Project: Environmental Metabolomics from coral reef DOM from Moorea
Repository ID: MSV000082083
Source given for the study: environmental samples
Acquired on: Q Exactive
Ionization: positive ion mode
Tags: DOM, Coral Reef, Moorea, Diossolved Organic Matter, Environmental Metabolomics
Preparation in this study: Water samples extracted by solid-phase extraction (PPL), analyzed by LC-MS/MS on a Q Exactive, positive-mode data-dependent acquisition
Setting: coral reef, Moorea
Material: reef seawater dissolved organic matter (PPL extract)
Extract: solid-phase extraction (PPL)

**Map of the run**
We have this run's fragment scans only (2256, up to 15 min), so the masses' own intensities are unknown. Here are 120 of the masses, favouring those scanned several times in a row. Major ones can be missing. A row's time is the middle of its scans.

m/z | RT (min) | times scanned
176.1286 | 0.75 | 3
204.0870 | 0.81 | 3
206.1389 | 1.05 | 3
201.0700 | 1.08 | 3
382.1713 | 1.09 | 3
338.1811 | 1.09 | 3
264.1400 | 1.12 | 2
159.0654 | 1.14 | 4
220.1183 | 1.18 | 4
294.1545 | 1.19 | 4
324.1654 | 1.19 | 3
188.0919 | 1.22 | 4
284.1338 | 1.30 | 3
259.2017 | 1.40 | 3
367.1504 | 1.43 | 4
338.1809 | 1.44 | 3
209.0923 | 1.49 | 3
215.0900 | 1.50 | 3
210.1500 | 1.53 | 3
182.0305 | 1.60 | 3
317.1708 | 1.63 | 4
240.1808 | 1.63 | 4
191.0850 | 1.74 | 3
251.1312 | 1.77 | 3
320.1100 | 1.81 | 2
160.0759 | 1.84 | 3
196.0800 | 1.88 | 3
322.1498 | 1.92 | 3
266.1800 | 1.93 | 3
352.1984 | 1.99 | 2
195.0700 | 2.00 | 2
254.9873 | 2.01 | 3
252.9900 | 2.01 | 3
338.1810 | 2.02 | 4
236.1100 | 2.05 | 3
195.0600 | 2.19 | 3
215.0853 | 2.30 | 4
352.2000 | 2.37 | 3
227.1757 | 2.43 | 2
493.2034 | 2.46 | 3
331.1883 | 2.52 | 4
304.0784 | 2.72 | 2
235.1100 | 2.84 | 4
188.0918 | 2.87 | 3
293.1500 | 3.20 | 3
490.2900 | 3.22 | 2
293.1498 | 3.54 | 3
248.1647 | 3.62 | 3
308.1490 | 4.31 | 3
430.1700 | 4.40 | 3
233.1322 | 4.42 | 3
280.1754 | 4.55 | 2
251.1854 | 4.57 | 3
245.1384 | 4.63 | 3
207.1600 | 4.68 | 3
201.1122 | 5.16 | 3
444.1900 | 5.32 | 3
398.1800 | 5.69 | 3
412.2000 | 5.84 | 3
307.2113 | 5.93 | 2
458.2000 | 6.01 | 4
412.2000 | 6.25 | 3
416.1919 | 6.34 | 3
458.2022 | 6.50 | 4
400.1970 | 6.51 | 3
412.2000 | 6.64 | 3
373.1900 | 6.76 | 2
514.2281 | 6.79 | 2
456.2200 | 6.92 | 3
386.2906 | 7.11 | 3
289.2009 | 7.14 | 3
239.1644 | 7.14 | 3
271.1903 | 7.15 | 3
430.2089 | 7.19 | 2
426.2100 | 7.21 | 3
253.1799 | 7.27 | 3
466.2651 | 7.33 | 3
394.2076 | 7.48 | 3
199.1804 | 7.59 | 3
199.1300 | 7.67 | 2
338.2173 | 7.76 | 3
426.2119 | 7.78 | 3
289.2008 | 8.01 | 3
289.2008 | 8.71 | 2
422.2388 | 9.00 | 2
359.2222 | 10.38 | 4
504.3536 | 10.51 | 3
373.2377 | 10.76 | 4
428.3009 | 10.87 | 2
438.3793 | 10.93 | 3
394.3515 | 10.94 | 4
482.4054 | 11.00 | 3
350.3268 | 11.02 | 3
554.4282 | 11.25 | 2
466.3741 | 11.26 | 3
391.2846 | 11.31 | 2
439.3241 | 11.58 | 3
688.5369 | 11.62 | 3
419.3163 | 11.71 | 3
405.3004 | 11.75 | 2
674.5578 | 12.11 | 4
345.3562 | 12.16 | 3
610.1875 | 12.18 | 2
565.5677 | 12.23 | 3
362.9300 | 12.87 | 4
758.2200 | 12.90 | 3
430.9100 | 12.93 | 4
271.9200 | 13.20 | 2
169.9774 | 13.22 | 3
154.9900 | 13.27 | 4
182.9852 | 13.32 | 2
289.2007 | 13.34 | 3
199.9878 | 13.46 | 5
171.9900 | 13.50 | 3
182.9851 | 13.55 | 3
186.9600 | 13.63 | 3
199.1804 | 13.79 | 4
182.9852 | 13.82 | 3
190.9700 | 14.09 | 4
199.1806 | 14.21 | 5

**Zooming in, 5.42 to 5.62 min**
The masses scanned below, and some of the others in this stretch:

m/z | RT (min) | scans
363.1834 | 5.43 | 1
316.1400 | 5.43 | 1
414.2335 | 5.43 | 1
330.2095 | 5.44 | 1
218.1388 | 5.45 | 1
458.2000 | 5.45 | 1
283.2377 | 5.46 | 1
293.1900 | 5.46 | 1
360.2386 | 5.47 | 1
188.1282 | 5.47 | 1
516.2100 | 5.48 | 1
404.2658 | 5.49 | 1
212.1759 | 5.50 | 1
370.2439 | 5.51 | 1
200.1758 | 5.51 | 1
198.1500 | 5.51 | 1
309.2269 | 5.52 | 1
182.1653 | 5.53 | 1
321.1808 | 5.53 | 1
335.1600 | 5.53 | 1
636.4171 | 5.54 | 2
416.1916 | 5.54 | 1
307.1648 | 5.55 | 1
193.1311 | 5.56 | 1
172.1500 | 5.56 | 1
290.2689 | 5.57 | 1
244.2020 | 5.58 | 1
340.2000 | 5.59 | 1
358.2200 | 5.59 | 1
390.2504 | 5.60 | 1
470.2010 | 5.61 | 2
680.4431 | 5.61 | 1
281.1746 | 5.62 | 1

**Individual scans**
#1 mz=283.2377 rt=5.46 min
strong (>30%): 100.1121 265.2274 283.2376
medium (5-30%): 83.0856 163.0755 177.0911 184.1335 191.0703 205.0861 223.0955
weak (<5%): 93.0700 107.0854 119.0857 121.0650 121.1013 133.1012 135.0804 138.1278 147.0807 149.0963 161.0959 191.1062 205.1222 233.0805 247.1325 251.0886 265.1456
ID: C16H31N2O2+; most likely C16H30N2O2 as [M+H]+. No structure assigned. A better scan would help confirm this.
Fragment ions: 83.0856 C6H11+; 93.0700 C7H9+ (C9H22N2O2 lost); 100.1121 C6H14N+ (C10H17NO2 lost); 107.0854 C8H11+ (C8H20N2O2 lost); 119.0857 C9H11+; 121.0650 C8H9O+; 121.1013 C9H13+ (C7H18N2O2 lost); 133.1012 C10H13+; 135.0804 C9H11O+; 138.1278 C9H16N+ (C7H15NO2 lost); 147.0807 C10H11O+; 149.0963 C10H13O+; 184.1335 C10H18NO2+ (C6H13N lost); 265.2274 C16H29N2O+ (H2O lost); 283.2376 C16H31N2O2+ precursor
Candidates for C16H30N2O2 [M+H]+, with the chance of each: 36% 1,8-diazacyclooctadecane-9,18-dione, O=C1CCCCCCCCC(=O)NCCCCCCN1; 64% none of these

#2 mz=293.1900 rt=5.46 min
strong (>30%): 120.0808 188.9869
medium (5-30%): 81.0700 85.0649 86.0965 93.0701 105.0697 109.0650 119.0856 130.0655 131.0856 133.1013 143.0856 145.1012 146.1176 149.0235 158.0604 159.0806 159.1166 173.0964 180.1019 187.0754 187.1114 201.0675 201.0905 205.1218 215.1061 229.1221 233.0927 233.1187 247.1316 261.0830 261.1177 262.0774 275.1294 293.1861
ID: Low-mass fragments fit 159.1166 C12H15+, 146.1176 C7H16NO2+, 145.1012 C11H13+, 143.0856 C11H11+, 133.1013 C10H13+, 131.0856 C10H11+, 119.0856 C9H11+, 109.0650 C7H9O+, 105.0697 C8H9+, 93.0701 C7H9+, 86.0965 C5H12N+, 85.0649 C5H9O+, 81.0700 C6H9+.

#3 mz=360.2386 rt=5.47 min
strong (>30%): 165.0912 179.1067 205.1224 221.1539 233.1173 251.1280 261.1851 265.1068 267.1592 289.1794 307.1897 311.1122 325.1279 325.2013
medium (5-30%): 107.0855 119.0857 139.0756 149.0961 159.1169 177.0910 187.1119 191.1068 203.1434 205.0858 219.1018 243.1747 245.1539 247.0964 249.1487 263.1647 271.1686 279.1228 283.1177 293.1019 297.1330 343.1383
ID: C18H34NO6+; most likely C18H30O6 as [M+NH4]+. No structure assigned.
Fragment ions: 107.0855 C8H11+; 119.0857 C9H11+; 139.0756 C8H11O2+; 149.0961 C10H13O+; 159.1169 C12H15+; 165.0912 C10H13O2+; 177.0910 C11H13O2+; 179.1067 C11H15O2+; 187.1119 C13H15O+; 191.1068 C12H15O2+; 243.1747 C17H23O+; 245.1539 C16H21O2+; 249.1487 C15H21O3+; 261.1851 C17H25O2+; 263.1647 C16H23O3+; 267.1592 C15H23O4+; 271.1686 C18H23O2+; 289.1794 C18H25O3+; 307.1897 C18H27O4+ (2 H2O + NH3 lost); 325.2013 C18H29O5+ (H2O + NH3 lost)

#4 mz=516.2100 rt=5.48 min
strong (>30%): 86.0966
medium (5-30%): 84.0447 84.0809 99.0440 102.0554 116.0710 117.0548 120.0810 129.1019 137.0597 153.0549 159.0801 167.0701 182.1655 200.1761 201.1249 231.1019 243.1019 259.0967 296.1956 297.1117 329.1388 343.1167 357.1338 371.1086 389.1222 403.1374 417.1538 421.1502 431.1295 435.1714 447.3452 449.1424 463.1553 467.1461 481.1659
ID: Low-mass fragments fit 153.0549 C8H9O3+, 120.0810 C8H10N+, 117.0548 C5H9O3+, 116.0710 C5H10NO2+, 102.0554 C4H8NO2+, 99.0440 C5H7O2+, 86.0966 C5H12N+, 84.0809 C5H10N+, 84.0447 C4H6NO+.

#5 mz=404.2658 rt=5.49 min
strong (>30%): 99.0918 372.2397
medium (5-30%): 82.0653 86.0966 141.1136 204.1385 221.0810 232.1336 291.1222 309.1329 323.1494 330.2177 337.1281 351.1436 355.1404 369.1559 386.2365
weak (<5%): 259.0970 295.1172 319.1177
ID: Tentative composition C21H34N5O3+.
Fragment ions: 82.0653 C5H8N+; 86.0966 C5H12N+; 99.0918 C5H11N2+; 141.1136 C6H13N4+; 204.1385 C13H18NO+; 232.1336 C14H18NO2+ (C7H16N4O lost); 330.2177 C19H28N3O2+ (C2H6N2O lost); 372.2397 C20H30N5O2+ (CH4O lost)

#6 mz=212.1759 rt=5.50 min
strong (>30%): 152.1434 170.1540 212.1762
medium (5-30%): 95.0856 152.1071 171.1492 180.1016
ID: C11H22N3O+; most likely C11H21N3O as [M+H]+. No structure assigned.
Fragment ions: 95.0856 C7H11+ (C4H11N3O lost); 152.1071 C9H14NO+ (C2H8N2 lost); 152.1434 C10H18N+ (CH4N2O lost); 170.1540 C10H20NO+ (CH2N2 lost); 171.1492 C9H19N2O+ (C2H3N lost); 212.1762 C11H22N3O+ precursor

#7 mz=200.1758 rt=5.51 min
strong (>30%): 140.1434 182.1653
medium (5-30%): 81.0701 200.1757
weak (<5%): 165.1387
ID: C10H22N3O+; most likely C10H21N3O as [M+H]+. No structure assigned.
Fragment ions: 81.0701 C6H9+ (C4H13N3O lost); 140.1434 C9H18N+ (CH4N2O lost); 165.1387 C10H17N2+ (H2O + NH3 lost); 182.1653 C10H20N3+ (H2O lost); 200.1757 C10H22N3O+ precursor

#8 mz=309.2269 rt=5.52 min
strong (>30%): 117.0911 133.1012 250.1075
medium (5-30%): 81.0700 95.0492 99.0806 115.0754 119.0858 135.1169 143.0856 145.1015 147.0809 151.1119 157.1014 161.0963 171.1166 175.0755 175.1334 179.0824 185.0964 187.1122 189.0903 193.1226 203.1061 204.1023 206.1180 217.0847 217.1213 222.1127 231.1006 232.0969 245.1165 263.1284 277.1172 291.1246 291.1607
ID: C15H33O6+; most likely C15H32O6 as [M+H]+. No structure assigned. A better scan would help confirm this.
Fragment ions: 81.0700 C6H9+; 95.0492 C6H7O+; 99.0806 C6H11O+; 115.0754 C6H11O2+; 117.0911 C6H13O2+ (C9H20O4 lost); 119.0858 C9H11+; 133.1012 C10H13+; 135.1169 C10H15+; 143.0856 C11H11+; 145.1015 C11H13+; 147.0809 C10H11O+; 151.1119 C10H15O+; 157.1014 C12H13+; 161.0963 C11H13O+; 175.1334 C9H19O3+ (C6H14O3 lost); 193.1226 C12H17O2+

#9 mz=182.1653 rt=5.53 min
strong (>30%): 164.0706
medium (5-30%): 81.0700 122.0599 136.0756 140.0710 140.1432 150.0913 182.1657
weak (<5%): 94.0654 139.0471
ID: Composition C10H20N3+; not identified further. A better scan would help confirm this.

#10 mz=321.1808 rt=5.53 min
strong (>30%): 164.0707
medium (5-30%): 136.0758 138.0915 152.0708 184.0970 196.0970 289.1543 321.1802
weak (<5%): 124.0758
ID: C17H25N2O4+; most likely C17H24N2O4 as [M+H]+. No structure assigned. A better scan would help confirm this.
Fragment ions: 124.0758 C7H10NO+ (C10H15NO3 lost); 136.0758 C8H10NO+ (C9H15NO3 lost); 138.0915 C8H12NO+ (C9H13NO3 lost); 152.0708 C8H10NO2+ (C9H15NO2 lost); 164.0707 C9H10NO2+ (C8H15NO2 lost); 184.0970 C9H14NO3+ (C8H11NO lost); 196.0970 C10H14NO3+ (C7H11NO lost); 289.1543 C16H21N2O3+ (CH4O lost); 321.1802 C17H25N2O4+ precursor

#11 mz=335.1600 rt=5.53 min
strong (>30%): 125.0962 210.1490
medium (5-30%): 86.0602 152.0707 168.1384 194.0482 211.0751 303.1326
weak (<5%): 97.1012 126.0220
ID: Candidate ion formulas, none certain: C17H23N2O5+, score 0.35. Low-mass fragments fit 168.1384 C10H18NO+, 152.0707 C8H10NO2+, 125.0962 C8H13O+, 86.0602 C4H8NO+.

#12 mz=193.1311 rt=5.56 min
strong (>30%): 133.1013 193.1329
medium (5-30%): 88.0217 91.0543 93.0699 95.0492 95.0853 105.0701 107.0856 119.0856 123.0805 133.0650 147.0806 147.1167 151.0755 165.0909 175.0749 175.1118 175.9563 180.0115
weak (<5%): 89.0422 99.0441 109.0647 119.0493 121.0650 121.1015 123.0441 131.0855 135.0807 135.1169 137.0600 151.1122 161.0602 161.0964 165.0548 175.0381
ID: Low-mass fragments fit 95.0853 C7H11+.

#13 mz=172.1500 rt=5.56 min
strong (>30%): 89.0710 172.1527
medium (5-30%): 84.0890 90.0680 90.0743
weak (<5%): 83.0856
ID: Not annotated.

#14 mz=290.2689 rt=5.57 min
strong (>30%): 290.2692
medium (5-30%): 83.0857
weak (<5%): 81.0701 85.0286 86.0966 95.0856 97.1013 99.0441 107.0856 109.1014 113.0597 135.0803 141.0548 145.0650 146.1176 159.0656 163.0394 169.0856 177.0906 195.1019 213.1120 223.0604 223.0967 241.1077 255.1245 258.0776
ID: Tentative composition C16H36NO3+.
Fragment ions: 81.0701 C6H9+; 83.0857 C6H11+; 85.0286 C4H5O2+; 86.0966 C5H12N+; 95.0856 C7H11+; 97.1013 C7H13+; 99.0441 C5H7O2+; 107.0856 C8H11+; 109.1014 C8H13+; 113.0597 C6H9O2+; 146.1176 C7H16NO2+ (C9H20O lost); 290.2692 C16H36NO3+ precursor

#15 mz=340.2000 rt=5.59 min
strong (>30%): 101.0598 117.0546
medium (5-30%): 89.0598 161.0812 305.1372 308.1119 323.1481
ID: Low-mass fragments fit 161.0812 C7H13O4+, 117.0546 C5H9O3+, 101.0598 C5H9O2+, 89.0598 C4H9O2+.

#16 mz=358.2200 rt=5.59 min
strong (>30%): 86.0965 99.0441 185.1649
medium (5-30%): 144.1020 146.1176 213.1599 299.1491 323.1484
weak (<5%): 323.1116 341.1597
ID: Low-mass fragments fit 146.1176 C7H16NO2+, 144.1020 C7H14NO2+, 99.0441 C5H7O2+, 86.0965 C5H12N+.

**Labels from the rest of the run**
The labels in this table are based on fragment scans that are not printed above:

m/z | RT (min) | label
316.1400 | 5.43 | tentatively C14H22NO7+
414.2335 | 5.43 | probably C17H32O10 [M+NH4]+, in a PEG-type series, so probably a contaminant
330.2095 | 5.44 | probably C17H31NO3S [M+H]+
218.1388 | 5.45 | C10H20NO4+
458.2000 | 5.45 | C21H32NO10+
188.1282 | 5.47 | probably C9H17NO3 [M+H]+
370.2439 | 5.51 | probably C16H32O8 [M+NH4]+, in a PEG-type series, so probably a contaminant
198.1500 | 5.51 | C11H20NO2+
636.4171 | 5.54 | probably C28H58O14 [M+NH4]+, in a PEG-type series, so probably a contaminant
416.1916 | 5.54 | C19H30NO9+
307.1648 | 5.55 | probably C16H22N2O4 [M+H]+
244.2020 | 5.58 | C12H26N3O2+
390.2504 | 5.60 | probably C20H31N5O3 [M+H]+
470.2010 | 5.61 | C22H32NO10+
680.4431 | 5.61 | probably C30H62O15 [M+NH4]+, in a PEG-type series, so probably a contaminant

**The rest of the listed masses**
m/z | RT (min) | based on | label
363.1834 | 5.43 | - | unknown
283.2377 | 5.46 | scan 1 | probably C16H30N2O2 [M+H]+
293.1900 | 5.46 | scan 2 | unknown
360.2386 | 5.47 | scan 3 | probably C18H30O6 [M+NH4]+
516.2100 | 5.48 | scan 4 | unknown
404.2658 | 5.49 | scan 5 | tentatively C21H34N5O3+
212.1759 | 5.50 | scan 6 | probably C11H21N3O [M+H]+
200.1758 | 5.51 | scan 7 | probably C10H21N3O [M+H]+
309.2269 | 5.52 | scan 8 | probably C15H32O6 [M+H]+
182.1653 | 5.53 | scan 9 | probably C10H20N3+
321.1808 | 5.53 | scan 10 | probably C17H24N2O4 [M+H]+
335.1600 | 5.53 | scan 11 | unknown
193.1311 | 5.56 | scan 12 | unknown
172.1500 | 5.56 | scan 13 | unknown
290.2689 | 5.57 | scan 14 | tentatively C16H36NO3+
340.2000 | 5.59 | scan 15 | unknown
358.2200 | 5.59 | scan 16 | unknown
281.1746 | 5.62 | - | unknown